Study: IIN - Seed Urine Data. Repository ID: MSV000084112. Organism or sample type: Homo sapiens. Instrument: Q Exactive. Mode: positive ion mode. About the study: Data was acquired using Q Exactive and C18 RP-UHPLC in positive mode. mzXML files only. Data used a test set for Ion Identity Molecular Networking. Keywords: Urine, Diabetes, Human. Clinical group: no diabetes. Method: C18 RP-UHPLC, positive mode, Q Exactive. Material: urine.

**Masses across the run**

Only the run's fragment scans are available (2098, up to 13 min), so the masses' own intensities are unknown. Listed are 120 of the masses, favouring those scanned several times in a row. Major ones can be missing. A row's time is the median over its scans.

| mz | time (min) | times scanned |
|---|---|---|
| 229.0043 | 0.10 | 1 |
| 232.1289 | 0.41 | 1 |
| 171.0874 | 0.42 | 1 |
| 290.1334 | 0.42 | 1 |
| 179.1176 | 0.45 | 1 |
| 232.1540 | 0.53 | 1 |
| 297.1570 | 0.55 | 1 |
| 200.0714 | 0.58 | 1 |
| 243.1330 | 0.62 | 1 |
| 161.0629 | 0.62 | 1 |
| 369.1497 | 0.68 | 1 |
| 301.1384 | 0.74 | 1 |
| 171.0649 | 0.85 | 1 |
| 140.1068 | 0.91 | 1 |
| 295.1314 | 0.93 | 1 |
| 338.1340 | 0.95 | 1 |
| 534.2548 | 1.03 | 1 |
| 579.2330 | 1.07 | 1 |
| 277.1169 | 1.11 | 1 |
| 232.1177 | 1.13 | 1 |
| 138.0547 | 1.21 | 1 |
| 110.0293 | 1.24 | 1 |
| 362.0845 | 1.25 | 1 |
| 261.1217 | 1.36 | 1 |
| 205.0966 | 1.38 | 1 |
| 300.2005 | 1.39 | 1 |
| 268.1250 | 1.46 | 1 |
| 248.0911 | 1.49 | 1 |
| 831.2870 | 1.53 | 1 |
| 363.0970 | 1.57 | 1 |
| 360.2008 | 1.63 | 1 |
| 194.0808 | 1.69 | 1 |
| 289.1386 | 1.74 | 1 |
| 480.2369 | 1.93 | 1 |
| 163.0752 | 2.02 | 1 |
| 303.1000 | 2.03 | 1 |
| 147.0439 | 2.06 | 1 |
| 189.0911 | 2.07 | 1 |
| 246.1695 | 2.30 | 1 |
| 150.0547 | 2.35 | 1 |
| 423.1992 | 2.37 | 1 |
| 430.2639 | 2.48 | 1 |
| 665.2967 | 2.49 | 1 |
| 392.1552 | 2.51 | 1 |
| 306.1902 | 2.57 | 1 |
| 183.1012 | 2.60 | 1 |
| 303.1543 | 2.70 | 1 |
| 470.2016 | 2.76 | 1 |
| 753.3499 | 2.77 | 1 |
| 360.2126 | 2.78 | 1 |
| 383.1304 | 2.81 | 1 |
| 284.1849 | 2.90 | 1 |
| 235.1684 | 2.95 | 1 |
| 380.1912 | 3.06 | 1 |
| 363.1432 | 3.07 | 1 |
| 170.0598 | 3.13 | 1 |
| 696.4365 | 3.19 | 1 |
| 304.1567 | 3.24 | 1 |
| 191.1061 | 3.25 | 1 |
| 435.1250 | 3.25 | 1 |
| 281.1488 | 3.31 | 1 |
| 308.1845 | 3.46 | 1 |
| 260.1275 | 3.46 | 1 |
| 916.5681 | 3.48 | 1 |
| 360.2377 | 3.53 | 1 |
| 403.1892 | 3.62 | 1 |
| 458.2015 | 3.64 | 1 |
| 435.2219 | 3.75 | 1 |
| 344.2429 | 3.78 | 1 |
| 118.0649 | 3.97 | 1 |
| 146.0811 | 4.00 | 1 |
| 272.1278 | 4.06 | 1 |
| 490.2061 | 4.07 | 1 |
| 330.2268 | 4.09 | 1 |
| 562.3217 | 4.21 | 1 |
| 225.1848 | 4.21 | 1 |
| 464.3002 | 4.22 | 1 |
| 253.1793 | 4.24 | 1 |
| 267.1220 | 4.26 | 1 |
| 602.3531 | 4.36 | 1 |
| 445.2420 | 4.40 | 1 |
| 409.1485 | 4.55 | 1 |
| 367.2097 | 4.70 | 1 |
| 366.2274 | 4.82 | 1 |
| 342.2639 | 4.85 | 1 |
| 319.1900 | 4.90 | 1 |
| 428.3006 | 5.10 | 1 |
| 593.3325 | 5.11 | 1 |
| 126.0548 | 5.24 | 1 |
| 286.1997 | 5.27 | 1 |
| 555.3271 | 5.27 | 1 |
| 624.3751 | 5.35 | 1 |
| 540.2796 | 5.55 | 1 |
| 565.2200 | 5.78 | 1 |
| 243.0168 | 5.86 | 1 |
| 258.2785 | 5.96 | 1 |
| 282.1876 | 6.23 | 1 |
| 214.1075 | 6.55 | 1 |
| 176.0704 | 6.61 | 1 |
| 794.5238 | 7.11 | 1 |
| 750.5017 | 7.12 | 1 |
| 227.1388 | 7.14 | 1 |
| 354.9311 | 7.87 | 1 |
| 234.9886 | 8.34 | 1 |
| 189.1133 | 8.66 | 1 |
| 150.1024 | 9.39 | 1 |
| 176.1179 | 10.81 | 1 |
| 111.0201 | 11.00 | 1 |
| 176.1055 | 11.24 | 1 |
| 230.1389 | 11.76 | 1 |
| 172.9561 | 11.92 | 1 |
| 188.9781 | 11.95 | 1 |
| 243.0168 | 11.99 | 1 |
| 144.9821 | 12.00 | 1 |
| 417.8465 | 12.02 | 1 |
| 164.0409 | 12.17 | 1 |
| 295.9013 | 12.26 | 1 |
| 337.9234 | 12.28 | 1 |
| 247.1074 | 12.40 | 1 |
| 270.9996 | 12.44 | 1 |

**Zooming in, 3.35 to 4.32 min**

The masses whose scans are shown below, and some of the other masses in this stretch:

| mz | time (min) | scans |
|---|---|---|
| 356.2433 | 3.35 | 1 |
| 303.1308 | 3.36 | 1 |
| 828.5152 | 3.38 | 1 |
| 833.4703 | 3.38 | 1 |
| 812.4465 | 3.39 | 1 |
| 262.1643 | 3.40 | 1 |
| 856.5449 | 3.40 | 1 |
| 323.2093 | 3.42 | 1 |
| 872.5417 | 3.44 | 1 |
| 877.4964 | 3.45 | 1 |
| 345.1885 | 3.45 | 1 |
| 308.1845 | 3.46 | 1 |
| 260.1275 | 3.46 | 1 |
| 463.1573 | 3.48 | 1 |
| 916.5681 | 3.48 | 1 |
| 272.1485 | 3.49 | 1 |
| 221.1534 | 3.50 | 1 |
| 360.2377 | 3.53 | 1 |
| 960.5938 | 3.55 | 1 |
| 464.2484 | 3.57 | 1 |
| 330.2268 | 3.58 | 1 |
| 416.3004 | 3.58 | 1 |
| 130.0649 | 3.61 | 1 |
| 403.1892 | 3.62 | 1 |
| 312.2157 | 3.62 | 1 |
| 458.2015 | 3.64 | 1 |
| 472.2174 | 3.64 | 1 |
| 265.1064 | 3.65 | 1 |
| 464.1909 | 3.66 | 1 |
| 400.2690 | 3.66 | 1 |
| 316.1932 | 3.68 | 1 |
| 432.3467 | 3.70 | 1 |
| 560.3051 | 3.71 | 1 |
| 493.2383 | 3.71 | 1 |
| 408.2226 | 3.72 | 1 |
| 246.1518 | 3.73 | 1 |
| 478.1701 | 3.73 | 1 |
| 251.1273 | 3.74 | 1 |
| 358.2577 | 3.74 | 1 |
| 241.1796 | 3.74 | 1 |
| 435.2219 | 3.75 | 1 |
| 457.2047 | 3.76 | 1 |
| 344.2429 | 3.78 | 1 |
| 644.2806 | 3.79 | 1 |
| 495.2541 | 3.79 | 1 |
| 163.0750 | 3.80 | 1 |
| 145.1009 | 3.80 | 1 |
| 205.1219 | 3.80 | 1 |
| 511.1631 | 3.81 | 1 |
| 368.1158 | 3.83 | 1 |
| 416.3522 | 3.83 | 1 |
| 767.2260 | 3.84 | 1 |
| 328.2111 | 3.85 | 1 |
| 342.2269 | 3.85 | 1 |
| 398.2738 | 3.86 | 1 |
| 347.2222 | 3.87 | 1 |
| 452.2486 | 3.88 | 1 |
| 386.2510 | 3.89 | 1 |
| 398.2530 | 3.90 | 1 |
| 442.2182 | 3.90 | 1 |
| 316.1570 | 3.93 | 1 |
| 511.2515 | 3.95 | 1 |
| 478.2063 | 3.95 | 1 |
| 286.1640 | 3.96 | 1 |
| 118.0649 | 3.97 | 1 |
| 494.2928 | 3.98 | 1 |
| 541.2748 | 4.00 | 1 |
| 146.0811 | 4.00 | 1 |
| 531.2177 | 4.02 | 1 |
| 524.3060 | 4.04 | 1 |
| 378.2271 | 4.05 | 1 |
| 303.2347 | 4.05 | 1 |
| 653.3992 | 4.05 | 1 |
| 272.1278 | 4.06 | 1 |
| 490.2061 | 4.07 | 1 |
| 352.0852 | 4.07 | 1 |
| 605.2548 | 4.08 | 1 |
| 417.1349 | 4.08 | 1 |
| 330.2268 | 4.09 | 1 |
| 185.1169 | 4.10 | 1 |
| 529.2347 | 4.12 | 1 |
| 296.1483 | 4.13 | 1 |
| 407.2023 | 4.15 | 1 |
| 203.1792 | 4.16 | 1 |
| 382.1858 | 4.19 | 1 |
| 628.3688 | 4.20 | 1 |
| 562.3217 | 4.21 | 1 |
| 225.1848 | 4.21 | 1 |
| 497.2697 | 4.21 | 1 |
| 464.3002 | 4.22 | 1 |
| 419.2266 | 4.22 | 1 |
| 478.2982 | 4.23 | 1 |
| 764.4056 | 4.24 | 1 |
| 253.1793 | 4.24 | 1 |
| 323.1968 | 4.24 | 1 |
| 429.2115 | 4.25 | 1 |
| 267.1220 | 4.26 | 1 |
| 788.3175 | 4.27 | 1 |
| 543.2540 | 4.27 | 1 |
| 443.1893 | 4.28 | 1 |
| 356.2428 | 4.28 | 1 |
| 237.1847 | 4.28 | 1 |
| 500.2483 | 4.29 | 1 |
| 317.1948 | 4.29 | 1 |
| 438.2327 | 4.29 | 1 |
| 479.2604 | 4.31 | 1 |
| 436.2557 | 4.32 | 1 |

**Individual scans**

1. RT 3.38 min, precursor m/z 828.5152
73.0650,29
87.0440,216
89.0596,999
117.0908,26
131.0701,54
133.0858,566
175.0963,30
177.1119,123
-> Likely OCCOCCOCCOCCOCCOCCOCCOCCOCCOCCOCCOCCOCCOCCOCCOCCOCCOCCO (C36H74O19, [M+NH4]+). Estimated probability 0.70. Class: Organooxygen compounds.
Structure candidates for C36H74O19 [M+NH4]+, most likely first:
  OCCOCCOCCOCCOCCOCCOCCOCCOCCOCCOCCOCCOCCOCCOCCOCCOCCOCCO 0.70
  something else 0.30
Assigned peaks:
  177.1119 C8H17O4+ (*CCOCCOCCOCCO)
  133.0858 C6H13O3+ (*CCOCCOCCO)
  131.0701 C6H11O3+
  89.0596 C4H9O2+ (*CCOCCO)
  87.0440 C4H7O2+

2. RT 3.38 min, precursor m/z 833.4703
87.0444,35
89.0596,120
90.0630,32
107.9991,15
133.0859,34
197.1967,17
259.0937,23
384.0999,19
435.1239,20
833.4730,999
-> Appears at about the same time as scan 1, and together they fit one molecule, C36H74O19, as [M+NH4]+ there and [M+Na]+ here. Tentatively OCCOCCOCCOCCOCCOCCOCCOCCOCCOCCOCCOCCOCCOCCOCCOCCOCCOCCO (C36H74O19, [M+Na]+). Another ion of the same compound would help confirm this. Estimated probability 0.64.
Assigned peaks:
  833.4730 C36H74NaO19+ (precursor)
  133.0859 C6H13O3+
  89.0596 C4H9O2+
  87.0444 C4H7O2+

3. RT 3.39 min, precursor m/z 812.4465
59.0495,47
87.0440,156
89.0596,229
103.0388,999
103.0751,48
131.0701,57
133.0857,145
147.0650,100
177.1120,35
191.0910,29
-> By mass alone: 133.0857 C6H13O3+, 131.0701 C6H11O3+, 103.0388 C4H7O3+, 89.0596 C4H9O2+, 87.0440 C4H7O2+.

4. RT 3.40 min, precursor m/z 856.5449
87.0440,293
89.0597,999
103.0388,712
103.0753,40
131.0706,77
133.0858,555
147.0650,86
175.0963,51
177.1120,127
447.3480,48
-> By mass alone: 133.0858 C6H13O3+, 131.0706 C6H11O3+, 103.0388 C4H7O3+, 89.0597 C4H9O2+, 87.0440 C4H7O2+.

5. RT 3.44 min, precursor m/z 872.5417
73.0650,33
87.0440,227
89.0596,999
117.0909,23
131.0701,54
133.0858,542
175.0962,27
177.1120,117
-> Likely OCCOCCOCCOCCOCCOCCOCCOCCOCCOCCOCCOCCOCCOCCOCCOCCOCCOCCOCCO (C38H78O20, [M+NH4]+). Estimated probability 0.73. Class: Organooxygen compounds.
Structure candidates for C38H78O20 [M+NH4]+, most likely first:
  OCCOCCOCCOCCOCCOCCOCCOCCOCCOCCOCCOCCOCCOCCOCCOCCOCCOCCOCCO 0.73
  something else 0.27
Assigned peaks:
  177.1120 C8H17O4+ (*CCOCCOCCOCCO)
  133.0858 C6H13O3+ (*CCOCCOCCO)
  131.0701 C6H11O3+
  89.0596 C4H9O2+ (*CCOCCO)
  87.0440 C4H7O2+

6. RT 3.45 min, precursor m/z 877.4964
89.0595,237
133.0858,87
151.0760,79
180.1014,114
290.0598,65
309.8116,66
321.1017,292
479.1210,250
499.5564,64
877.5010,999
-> Appears at about the same time as scan 5, and together they fit one molecule, C38H78O20, as [M+NH4]+ there and [M+Na]+ here. Going by this scan only: By mass alone: 151.0760 C9H11O2+, 133.0858 C6H13O3+, 89.0595 C4H9O2+.

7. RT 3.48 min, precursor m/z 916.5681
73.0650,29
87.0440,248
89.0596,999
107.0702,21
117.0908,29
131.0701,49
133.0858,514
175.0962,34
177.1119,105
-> Likely OCCOCCOCCOCCOCCOCCOCCOCCOCCOCCOCCOCCOCCOCCOCCOCCOCCOCCOCCOCCO (C40H82O21, [M+NH4]+). Estimated probability 0.77. Class: Organooxygen compounds.
Structure candidates for C40H82O21 [M+NH4]+, most likely first:
  OCCOCCOCCOCCOCCOCCOCCOCCOCCOCCOCCOCCOCCOCCOCCOCCOCCOCCOCCOCCO 0.77
  something else 0.23
Assigned peaks:
  177.1119 C8H17O4+ (*CCOCCOCCOCCO)
  133.0858 C6H13O3+ (*CCOCCOCCO)
  131.0701 C6H11O3+
  89.0596 C4H9O2+ (*CCOCCO)
  87.0440 C4H7O2+

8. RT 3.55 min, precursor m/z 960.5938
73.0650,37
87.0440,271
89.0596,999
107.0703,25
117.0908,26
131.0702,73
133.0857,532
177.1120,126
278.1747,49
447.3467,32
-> Likely OCCOCCOCCOCCOCCOCCOCCOCCOCCOCCOCCOCCOCCOCCOCCOCCOCCOCCOCCOCCOCCO (C42H86O22, [M+NH4]+). Estimated probability 0.77.
Structure candidates for C42H86O22 [M+NH4]+, most likely first:
  OCCOCCOCCOCCOCCOCCOCCOCCOCCOCCOCCOCCOCCOCCOCCOCCOCCOCCOCCOCCOCCO 0.77
  something else 0.23
Assigned peaks:
  278.1747 C16H24NO3+
  177.1120 C8H17O4+ (*CCOCCOCCOCCO)
  133.0857 C6H13O3+ (*CCOCCOCCO)
  131.0702 C6H11O3+
  89.0596 C4H9O2+ (*CCOCCO)
  87.0440 C4H7O2+

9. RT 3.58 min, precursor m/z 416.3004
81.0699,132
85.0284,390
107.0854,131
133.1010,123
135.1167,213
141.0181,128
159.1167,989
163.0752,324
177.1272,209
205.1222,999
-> Formula candidates: C22H42NO6+ 0.81. If C22H42NO6+: fragments: 205.1222 C13H17O2+, 177.1272 C12H17O+, 163.0752 C10H11O2+, 159.1167 C12H15+, 141.0181 C6H5O4+, 135.1167 C10H15+, 133.1010 C10H13+, 107.0854 C8H11+, 85.0284 C4H5O2+, 81.0699 C6H9+.

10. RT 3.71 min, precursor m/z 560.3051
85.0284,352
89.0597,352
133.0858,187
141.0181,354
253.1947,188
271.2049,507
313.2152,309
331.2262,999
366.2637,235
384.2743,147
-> Ion formula C27H46NO11+; adduct and structure open. Estimated probability 0.96.
Assigned peaks:
  384.2743 C21H38NO5+ (C6H8O6 lost)
  366.2637 C21H36NO4+ (C6H10O7 lost)
  331.2262 C21H31O3+
  271.2049 C19H27O+
  253.1947 C19H25+
  141.0181 C6H5O4+
  133.0858 C6H13O3+
  89.0597 C4H9O2+
  85.0284 C4H5O2+

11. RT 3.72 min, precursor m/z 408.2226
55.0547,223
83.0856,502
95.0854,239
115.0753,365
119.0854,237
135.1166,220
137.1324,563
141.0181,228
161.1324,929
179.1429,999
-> C18H34NO9+; most likely C18H30O9 as [M+NH4]+. No structure assigned. Estimated probability 0.97.
Assigned peaks:
  179.1429 C12H19O+
  161.1324 C12H17+
  141.0181 C6H5O4+
  137.1324 C10H17+
  135.1166 C10H15+
  119.0854 C9H11+
  115.0753 C6H11O2+
  95.0854 C7H11+
  83.0856 C6H11+
  55.0547 C4H7+

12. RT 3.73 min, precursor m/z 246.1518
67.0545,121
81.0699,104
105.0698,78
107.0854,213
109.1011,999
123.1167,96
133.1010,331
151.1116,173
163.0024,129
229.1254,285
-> Ion formula C12H24NO2S+; adduct and structure open. Estimated probability 0.97.
Assigned peaks:
  229.1254 C12H21O2S+ (NH3 lost)
  151.1116 C10H15O+
  133.1010 C10H13+
  123.1167 C9H15+ (C3H9NO2S lost)
  109.1011 C8H13+ (C4H11NO2S lost)
  107.0854 C8H11+
  105.0698 C8H9+
  81.0699 C6H9+ (C6H15NO2S lost)
  67.0545 C5H7+ (C7H17NO2S lost)

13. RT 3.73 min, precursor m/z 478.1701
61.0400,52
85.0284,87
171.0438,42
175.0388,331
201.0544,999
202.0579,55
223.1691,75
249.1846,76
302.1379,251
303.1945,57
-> Best ion formula, uncertain: C23H28NO10+. Estimated probability 0.51.
Assigned peaks:
  302.1379 C17H20NO4+ (C6H8O6 lost)
  223.1691 C14H23O2+
  201.0544 C12H9O3+
  175.0388 C10H7O3+
  171.0438 C11H7O2+
  85.0284 C4H5O2+

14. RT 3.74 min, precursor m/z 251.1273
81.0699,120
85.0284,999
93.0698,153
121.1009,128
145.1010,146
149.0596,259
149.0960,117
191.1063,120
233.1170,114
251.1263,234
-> Ion formula C14H19O4+; adduct and structure open. Estimated probability 1.00.
Assigned peaks:
  251.1263 C14H19O4+ (precursor)
  233.1170 C14H17O3+ (H2O lost)
  191.1063 C12H15O2+ (C2H4O2 lost)
  149.0960 C10H13O+ (C4H6O3 lost)
  149.0596 C9H9O2+ (C5H10O2 lost)
  145.1010 C11H13+ (C3H6O4 lost)
  121.1009 C9H13+ (C5H6O4 lost)
  93.0698 C7H9+ (C7H10O4 lost)
  85.0284 C4H5O2+ (C10H14O2 lost)
  81.0699 C6H9+ (C8H10O4 lost)

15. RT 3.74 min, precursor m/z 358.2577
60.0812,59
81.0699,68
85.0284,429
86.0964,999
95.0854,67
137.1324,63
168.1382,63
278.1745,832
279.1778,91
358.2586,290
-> [M+H]+ of CAR 12:1;O, C19H35NO5 (rule-based lipid annotation).
Assigned peaks:
  358.2586 C19H36NO5+ (precursor)
  278.1745 C16H24NO3+
  168.1382 C10H18NO+ (C9H18O4 lost)
  137.1324 C10H17+
  95.0854 C7H11+
  86.0964 C5H12N+
  85.0284 C4H5O2+
  81.0699 C6H9+
  60.0812 C3H10N+

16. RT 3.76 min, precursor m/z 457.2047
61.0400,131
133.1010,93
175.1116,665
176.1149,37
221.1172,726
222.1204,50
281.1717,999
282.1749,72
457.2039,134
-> C20H34NaO10+; most likely C20H34O10 as [M+Na]+. No structure assigned. Another ion of the same compound would help confirm this. Estimated probability 0.85.
Assigned peaks:
  457.2039 C20H34NaO10+ (precursor)
  281.1717 C14H26NaO4+ (C6H8O6 lost)
  221.1172 C13H17O3+
  175.1116 C12H15O+
  133.1010 C10H13+

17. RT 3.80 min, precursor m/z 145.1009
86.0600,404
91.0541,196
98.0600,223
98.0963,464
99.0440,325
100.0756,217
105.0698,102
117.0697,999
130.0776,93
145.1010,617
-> Ion formula C11H13+; adduct and structure open.

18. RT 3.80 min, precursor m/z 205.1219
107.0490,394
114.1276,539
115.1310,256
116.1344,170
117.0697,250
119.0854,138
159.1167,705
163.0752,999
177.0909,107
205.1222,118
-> Likely 2-Hydroxyibuprofen, CC(C(=O)O)c1ccc(CC(C)(C)O)cc1 or a close isomer (C13H18O3, [M+H-H2O]+). Estimated probability 0.79.
Structure candidates for C13H18O3 [M+H-H2O]+, most likely first:
  2-Hydroxyibuprofen, CC(C(=O)O)c1ccc(CC(C)(C)O)cc1 0.49
  1-Hydroxyibuprofen, CC(C(=O)O)c1ccc(C(O)C(C)C)cc1 0.03
  something else 0.48
Assigned peaks:
  205.1222 C13H17O2+ (precursor)
  177.0909 C11H13O2+ (C2H4 lost)
  163.0752 C10H11O2+ (C3H6 lost)
  159.1167 C12H15+ (CH2O2 lost)
  119.0854 C9H11+ (C4H6O2 lost)
  117.0697 C9H9+ (C4H8O2 lost)
  107.0490 C7H7O+ (C6H10O lost)

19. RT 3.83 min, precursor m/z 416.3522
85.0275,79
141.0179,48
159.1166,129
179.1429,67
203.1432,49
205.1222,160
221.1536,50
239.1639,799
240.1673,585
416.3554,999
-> By mass alone: 159.1166 C12H15+.

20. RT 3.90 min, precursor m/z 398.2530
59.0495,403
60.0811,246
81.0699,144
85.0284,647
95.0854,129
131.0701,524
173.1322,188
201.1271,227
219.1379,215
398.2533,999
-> [M+H]+ of CAR 14:3;O2, C21H35NO6 (rule-based lipid annotation). Only the carbons, unsaturation and extra oxygens of the chain are known.
Assigned peaks:
  398.2533 C21H36NO6+ (precursor)
  219.1379 C14H19O2+ (C7H17NO4 lost)
  201.1271 C14H17O+
  173.1322 C13H17+
  131.0701 C6H11O3+
  95.0854 C7H11+
  85.0284 C4H5O2+
  81.0699 C6H9+
  60.0811 C3H10N+
  59.0495 C3H7O+

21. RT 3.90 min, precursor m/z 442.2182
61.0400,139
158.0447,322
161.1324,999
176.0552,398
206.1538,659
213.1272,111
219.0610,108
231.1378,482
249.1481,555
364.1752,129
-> Comes out with scan 20, and the two masses fit one molecule, C21H35NO6, as [M+H]+ there and [M+2Na-H]+ here. From this scan alone: Formula candidates: C20H32N3O8+ 0.51. If right, neutral C20H31N3O8, [M+H]+. If C20H32N3O8+: assigned product ions: 364.1752 C19H26NO6+, 249.1481 C15H21O3+, 231.1378 C15H19O2+, 219.0610 C7H11N2O6+, 213.1272 C15H17O+, 206.1538 C13H20NO+, 176.0552 C6H10NO5+, 161.1324 C12H17+, 158.0447 C6H8NO4+.

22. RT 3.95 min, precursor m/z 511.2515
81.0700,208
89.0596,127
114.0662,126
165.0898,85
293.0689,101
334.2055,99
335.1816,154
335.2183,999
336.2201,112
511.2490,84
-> Best ion formula, uncertain: C24H40NaO10+. Estimated probability 0.51.
Assigned peaks:
  511.2490 C24H40NaO10+ (precursor)
  335.2183 C18H32NaO4+ (C6H8O6 lost)
  335.1816 C17H28NaO5+ (C7H12O5 lost)
  89.0596 C4H9O2+
  81.0700 C6H9+

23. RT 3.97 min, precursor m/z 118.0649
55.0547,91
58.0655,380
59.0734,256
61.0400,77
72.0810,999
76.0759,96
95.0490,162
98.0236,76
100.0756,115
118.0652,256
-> Best ion formula, uncertain: C8H8N+.

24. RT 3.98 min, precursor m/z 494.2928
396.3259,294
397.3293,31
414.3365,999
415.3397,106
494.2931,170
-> C27H44NO5S+; most likely C27H43NO5S as [M+H]+. No structure assigned. Estimated probability 0.81.
Assigned peaks:
  494.2931 C27H44NO5S+ (precursor)
  414.3365 C27H44NO2+ (SO3 lost)
  396.3259 C27H42NO+ (H2O4S lost)

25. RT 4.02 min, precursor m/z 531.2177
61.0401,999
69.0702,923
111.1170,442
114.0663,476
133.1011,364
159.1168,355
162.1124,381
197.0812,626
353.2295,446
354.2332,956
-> Best ion formula, uncertain: C26H36NaO10+. Another ion of the same compound would help confirm this. Estimated probability 0.59.
Assigned peaks:
  197.0812 C10H13O4+
  159.1168 C12H15+
  133.1011 C10H13+
  111.1170 C8H15+
  69.0702 C5H9+

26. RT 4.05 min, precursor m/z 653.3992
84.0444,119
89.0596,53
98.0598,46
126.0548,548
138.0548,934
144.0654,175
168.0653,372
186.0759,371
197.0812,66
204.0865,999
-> Tentatively CC(=O)NC1C(OC2CCC3(C)C(C2)CC(O)C2C3CCC3(C)C(C(C)CCC(=O)NCC(=O)O)CCC23)OC(CO)C(O)C1O or a related isomer (C34H56N2O10, [M+H]+). Estimated probability 0.51. Class: Steroids and steroid derivatives.
Assigned peaks:
  204.0865 C8H14NO5+
  197.0812 C10H13O4+
  186.0759 C8H12NO4+
  168.0653 C8H10NO3+
  144.0654 C6H10NO3+
  138.0548 C7H8NO2+
  126.0548 C6H8NO2+
  98.0598 C5H8NO+
  84.0444 C4H6NO+

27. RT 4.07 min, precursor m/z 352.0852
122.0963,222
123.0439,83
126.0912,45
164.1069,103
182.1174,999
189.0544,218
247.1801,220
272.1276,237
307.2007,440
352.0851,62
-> Precursor loses SO3 to 272.1276. By mass alone: 164.1069 C10H14NO+, 123.0439 C7H7O2+, 122.0963 C8H12N+.

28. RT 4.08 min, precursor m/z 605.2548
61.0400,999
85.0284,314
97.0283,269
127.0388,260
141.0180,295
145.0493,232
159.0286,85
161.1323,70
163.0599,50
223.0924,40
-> By mass alone: 161.1323 C12H17+, 127.0388 C6H7O3+, 97.0283 C5H5O2+, 85.0284 C4H5O2+. Formula candidates: C26H41N2O14+ 0.29.

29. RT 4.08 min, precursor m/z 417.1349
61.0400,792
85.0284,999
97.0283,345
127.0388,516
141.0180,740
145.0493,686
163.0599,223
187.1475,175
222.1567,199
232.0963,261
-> Best ion formula, uncertain: C13H25N2O13+. Another ion of the same compound would help confirm this. Estimated probability 0.69.
Assigned peaks:
  163.0599 C6H11O5+
  145.0493 C6H9O4+
  141.0180 C6H5O4+
  127.0388 C6H7O3+
  97.0283 C5H5O2+
  85.0284 C4H5O2+

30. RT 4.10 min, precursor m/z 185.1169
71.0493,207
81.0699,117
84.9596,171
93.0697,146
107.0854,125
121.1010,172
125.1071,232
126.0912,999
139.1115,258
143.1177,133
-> Best ion formula, uncertain: C10H17O3+. Some main peaks are unassigned, so the spectrum may be mixed.

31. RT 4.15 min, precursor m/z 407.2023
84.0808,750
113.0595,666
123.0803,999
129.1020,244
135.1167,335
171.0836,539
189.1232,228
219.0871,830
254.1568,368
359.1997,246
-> C18H35N2O4S2+; most likely C18H34N2O4S2 as [M+H]+. No structure assigned. This scan alone may not settle the call. Estimated probability 0.83.
Structure candidates for C18H34N2O4S2 [M+H]+, most likely first:
  CSCCC(CCCCC(=O)NCCCCC(NC(C)=O)C(=O)O)SC (in silico) 0.10
  something else 0.90
Assigned peaks:
  359.1997 C17H31N2O4S+ (CH4S lost)
  254.1568 C14H24NOS+ (C4H11NO3S lost)
  219.0871 C10H19OS2+ (C8H16N2O3 lost)
  189.1232 C8H17N2O3+
  171.0836 C9H15OS+
  135.1167 C10H15+
  129.1020 C6H13N2O+
  123.0803 C8H11O+
  113.0595 C6H9O2+
  84.0808 C5H10N+

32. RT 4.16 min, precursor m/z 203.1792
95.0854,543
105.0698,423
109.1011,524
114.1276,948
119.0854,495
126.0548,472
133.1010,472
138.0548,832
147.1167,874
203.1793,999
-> Ion formula C15H23+; adduct and structure open. Estimated probability 1.00.
Assigned peaks:
  203.1793 C15H23+ (precursor)
  147.1167 C11H15+ (C4H8 lost)
  133.1010 C10H13+ (C5H10 lost)
  119.0854 C9H11+ (C6H12 lost)
  109.1011 C8H13+ (C7H10 lost)
  105.0698 C8H9+ (C7H14 lost)
  95.0854 C7H11+ (C8H12 lost)

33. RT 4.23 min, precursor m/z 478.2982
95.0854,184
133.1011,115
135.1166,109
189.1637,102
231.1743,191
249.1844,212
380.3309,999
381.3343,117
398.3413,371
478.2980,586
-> Ion formula C21H45NNaO9+; adduct and structure open. Another ion of the same compound would help confirm this.

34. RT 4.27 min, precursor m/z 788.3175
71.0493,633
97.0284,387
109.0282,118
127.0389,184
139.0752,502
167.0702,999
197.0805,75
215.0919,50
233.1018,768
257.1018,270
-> Best ion formula, uncertain: C32H54NO21+. Estimated probability 0.51.
Assigned peaks:
  257.1018 C12H17O6+
  233.1018 C10H17O6+
  215.0919 C10H15O5+
  197.0805 C10H13O4+
  167.0702 C9H11O3+
  139.0752 C8H11O2+
  127.0389 C6H7O3+
  109.0282 C6H5O2+
  97.0284 C5H5O2+
  71.0493 C4H7O+

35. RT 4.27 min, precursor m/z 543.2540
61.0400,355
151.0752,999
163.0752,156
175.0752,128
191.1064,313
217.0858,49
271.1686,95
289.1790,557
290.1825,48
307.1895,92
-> Formula candidates: C25H39N2O11+ 0.48.

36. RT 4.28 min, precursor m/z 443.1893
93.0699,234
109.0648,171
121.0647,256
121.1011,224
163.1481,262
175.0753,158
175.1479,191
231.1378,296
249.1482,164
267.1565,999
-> Precursor loses C6H8O6 to 267.1565. By mass alone: 163.1481 C12H19+, 121.1011 C9H13+, 121.0647 C8H9O+, 109.0648 C7H9O+, 93.0699 C7H9+. Formula candidates: C19H32NaO10+ 0.19.

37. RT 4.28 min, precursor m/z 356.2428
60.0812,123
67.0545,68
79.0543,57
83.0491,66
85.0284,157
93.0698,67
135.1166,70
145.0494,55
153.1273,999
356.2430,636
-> C19H34NO5+; most likely C19H33NO5 as [M+H]+. No structure assigned. Estimated probability 0.82.
Assigned peaks:
  356.2430 C19H34NO5+ (precursor)
  153.1273 C10H17O+
  145.0494 C6H9O4+
  135.1166 C10H15+
  93.0698 C7H9+
  85.0284 C4H5O2+
  83.0491 C5H7O+
  79.0543 C6H7+
  67.0545 C5H7+
  60.0812 C3H10N+

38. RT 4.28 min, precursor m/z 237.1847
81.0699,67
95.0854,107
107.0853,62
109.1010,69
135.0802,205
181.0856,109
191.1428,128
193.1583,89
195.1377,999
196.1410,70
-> C15H25O2+; most likely C15H24O2 as [M+H]+. No structure assigned. Estimated probability 0.82.
Assigned peaks:
  195.1377 C12H19O2+ (C3H6 lost)
  193.1583 C13H21O+ (C2H4O lost)
  191.1428 C13H19O+ (C2H6O lost)
  135.0802 C9H11O+ (C6H14O lost)
  109.1010 C8H13+ (C7H12O2 lost)
  107.0853 C8H11+ (C7H14O2 lost)
  95.0854 C7H11+ (C8H14O2 lost)
  81.0699 C6H9+ (C9H16O2 lost)

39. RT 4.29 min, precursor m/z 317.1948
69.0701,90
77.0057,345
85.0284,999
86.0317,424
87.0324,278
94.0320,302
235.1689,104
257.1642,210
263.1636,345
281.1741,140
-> Best ion formula, uncertain: C16H29O6+. This scan alone may not settle the call. Estimated probability 0.66.
Assigned peaks:
  281.1741 C16H25O4+ (2 H2O lost)
  263.1636 C16H23O3+ (3 H2O lost)
  235.1689 C15H23O2+
  85.0284 C4H5O2+
  69.0701 C5H9+

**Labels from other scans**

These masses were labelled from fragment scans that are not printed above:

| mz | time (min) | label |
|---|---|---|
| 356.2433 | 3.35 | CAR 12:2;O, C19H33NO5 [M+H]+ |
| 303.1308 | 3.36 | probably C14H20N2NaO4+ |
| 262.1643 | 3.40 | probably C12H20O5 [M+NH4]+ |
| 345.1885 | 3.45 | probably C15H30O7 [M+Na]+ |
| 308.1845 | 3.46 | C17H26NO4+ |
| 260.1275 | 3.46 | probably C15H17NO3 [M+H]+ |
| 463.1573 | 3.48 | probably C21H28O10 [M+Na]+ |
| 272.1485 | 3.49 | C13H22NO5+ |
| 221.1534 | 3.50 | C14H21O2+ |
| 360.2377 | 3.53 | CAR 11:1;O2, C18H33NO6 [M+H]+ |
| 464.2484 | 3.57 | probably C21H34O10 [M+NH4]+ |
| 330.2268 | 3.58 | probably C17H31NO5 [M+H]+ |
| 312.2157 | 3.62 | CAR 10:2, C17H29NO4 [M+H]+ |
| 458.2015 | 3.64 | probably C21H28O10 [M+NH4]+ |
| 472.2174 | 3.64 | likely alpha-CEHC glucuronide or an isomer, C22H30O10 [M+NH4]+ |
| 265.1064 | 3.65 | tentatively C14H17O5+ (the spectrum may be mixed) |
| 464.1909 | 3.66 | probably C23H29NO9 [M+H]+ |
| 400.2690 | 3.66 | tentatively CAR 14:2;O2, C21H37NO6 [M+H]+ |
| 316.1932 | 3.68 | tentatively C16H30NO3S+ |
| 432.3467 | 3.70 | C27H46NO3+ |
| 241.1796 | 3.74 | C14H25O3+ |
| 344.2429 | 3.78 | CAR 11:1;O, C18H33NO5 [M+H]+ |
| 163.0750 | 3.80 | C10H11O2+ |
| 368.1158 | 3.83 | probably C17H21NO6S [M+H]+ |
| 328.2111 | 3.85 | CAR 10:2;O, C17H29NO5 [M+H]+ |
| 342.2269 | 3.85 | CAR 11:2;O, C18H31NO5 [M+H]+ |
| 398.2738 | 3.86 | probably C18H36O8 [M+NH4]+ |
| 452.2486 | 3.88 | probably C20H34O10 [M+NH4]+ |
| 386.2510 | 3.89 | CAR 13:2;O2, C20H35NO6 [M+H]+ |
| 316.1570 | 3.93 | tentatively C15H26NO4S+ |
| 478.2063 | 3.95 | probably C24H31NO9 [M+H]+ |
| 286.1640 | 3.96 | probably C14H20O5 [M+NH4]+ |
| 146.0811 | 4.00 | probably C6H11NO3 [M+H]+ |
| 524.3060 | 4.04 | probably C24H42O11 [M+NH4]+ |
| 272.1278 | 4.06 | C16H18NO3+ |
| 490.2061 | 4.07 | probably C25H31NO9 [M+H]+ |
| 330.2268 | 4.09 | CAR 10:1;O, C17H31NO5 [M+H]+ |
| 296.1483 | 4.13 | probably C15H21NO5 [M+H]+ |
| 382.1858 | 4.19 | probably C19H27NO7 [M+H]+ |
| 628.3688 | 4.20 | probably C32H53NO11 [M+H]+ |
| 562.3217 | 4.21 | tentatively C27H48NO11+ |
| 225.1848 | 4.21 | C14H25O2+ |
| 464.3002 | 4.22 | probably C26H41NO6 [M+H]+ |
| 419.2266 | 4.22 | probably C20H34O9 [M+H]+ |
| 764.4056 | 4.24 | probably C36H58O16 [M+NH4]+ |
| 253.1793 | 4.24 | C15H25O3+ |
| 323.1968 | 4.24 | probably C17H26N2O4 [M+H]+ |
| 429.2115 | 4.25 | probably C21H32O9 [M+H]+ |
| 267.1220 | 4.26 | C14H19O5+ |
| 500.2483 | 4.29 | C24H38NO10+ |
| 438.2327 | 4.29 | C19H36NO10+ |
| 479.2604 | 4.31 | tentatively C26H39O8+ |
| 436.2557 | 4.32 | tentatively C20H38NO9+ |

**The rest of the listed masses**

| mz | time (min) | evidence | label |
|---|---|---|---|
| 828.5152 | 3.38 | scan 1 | likely OCCOCCOCCOCCOCCOCCOCCOCCOCCOCCOCCOCCOCCOCCOCCOCCOCCOCCO, C36H74O19 [M+NH4]+, usually a lab contaminant |
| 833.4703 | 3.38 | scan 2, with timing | probably [M+Na]+ of the molecule that gives 828.5152 (C36H74O19), usually a lab contaminant |
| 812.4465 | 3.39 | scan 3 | not assigned |
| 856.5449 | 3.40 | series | likely a PEG-type polymer or detergent, in a series with steps of C2H4O |
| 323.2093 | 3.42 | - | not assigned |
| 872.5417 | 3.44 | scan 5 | likely OCCOCCOCCOCCOCCOCCOCCOCCOCCOCCOCCOCCOCCOCCOCCOCCOCCOCCOCCO, C38H78O20 [M+NH4]+, usually a lab contaminant |
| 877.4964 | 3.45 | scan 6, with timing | probably [M+Na]+ of the molecule that gives 872.5417 (C38H78O20), usually a lab contaminant |
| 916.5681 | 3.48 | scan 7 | likely OCCOCCOCCOCCOCCOCCOCCOCCOCCOCCOCCOCCOCCOCCOCCOCCOCCOCCOCCOCCO, C40H82O21 [M+NH4]+, usually a lab contaminant |
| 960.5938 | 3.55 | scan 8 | likely OCCOCCOCCOCCOCCOCCOCCOCCOCCOCCOCCOCCOCCOCCOCCOCCOCCOCCOCCOCCOCCO, C42H86O22 [M+NH4]+, usually a lab contaminant |
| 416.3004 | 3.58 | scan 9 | not assigned |
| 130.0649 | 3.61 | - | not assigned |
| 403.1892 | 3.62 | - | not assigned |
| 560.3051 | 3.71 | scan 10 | C27H46NO11+ |
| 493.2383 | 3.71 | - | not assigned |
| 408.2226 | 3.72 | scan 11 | probably C18H30O9 [M+NH4]+ |
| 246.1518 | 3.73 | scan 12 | C12H24NO2S+ |
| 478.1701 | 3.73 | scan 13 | tentatively C23H28NO10+ |
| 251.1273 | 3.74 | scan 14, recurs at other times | C14H19O4+ (perhaps background, or a peak's tail) |
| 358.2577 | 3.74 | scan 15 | CAR 12:1;O, C19H35NO5 [M+H]+ |
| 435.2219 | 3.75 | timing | probably [M+H]+ of the molecule that gives 457.2047 (C20H34O10) |
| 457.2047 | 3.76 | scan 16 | probably C20H34O10 [M+Na]+ |
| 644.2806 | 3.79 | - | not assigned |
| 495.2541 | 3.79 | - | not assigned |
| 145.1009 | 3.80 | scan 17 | probably C11H13+ |
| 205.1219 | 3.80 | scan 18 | likely 2-Hydroxyibuprofen or an isomer, C13H18O3 [M+H-H2O]+ |
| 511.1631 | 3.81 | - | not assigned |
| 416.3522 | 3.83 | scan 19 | not assigned |
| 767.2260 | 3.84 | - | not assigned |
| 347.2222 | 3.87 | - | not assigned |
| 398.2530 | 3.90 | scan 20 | CAR 14:3;O2, C21H35NO6 [M+H]+ |
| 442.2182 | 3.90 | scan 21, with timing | probably [M+2Na-H]+ of the molecule that gives 398.2530 (CAR 14:3;O2) |
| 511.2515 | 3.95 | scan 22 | tentatively C24H40NaO10+ |
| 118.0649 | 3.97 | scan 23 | tentatively C8H8N+ |
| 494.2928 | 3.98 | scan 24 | probably C27H43NO5S [M+H]+ |
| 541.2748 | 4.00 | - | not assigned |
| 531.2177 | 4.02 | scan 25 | tentatively C26H36NaO10+ |
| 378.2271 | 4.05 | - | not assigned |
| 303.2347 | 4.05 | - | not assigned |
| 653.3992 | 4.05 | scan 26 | tentatively CC(=O)NC1C(OC2CCC3(C)C(C2)CC(O)C2C3CCC3(C)C(C(C)CCC(=O)NCC(=O)O)CCC23)OC(CO)C(O)C1O or an isomer, C34H56N2O10 [M+H]+ |
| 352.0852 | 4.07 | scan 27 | not assigned |
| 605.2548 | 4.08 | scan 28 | not assigned |
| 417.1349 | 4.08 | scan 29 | tentatively C13H25N2O13+ |
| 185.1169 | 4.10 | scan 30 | tentatively C10H17O3+ (the spectrum may be mixed) |
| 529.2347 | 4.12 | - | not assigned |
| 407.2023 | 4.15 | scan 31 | probably C18H34N2O4S2 [M+H]+ |
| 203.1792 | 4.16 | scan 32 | C15H23+ |
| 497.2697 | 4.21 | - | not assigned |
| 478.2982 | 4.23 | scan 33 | probably C21H45NNaO9+ |
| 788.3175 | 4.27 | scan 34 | tentatively C32H54NO21+ |
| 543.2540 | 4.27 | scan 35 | not assigned |
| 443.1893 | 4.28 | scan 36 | not assigned |
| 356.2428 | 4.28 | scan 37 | probably C19H33NO5 [M+H]+ |
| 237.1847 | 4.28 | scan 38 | probably C15H24O2 [M+H]+ |
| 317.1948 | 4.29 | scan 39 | tentatively C16H29O6+ |

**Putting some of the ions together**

- At 3.38 min, 2 masses probably come from one molecule, likely OCCOCCOCCOCCOCCOCCOCCOCCOCCOCCOCCOCCOCCOCCOCCOCCOCCOCCO (C36H74O19), usually a lab contaminant: 828.5152 [M+NH4]+ and 833.4703 [M+Na]+.
- At 3.44 min, 2 masses probably come from one molecule, likely OCCOCCOCCOCCOCCOCCOCCOCCOCCOCCOCCOCCOCCOCCOCCOCCOCCOCCOCCO (C38H78O20), usually a lab contaminant: 872.5417 [M+NH4]+ and 877.4964 [M+Na]+.
- At 3.76 min, 2 masses probably come from one molecule, C20H34O10: 457.2047 [M+Na]+ and 435.2219 [M+H]+.
- At 3.90 min, 2 masses probably come from one molecule, CAR 14:3;O2 (C21H35NO6): 398.2530 [M+H]+ and 442.2182 [M+2Na-H]+.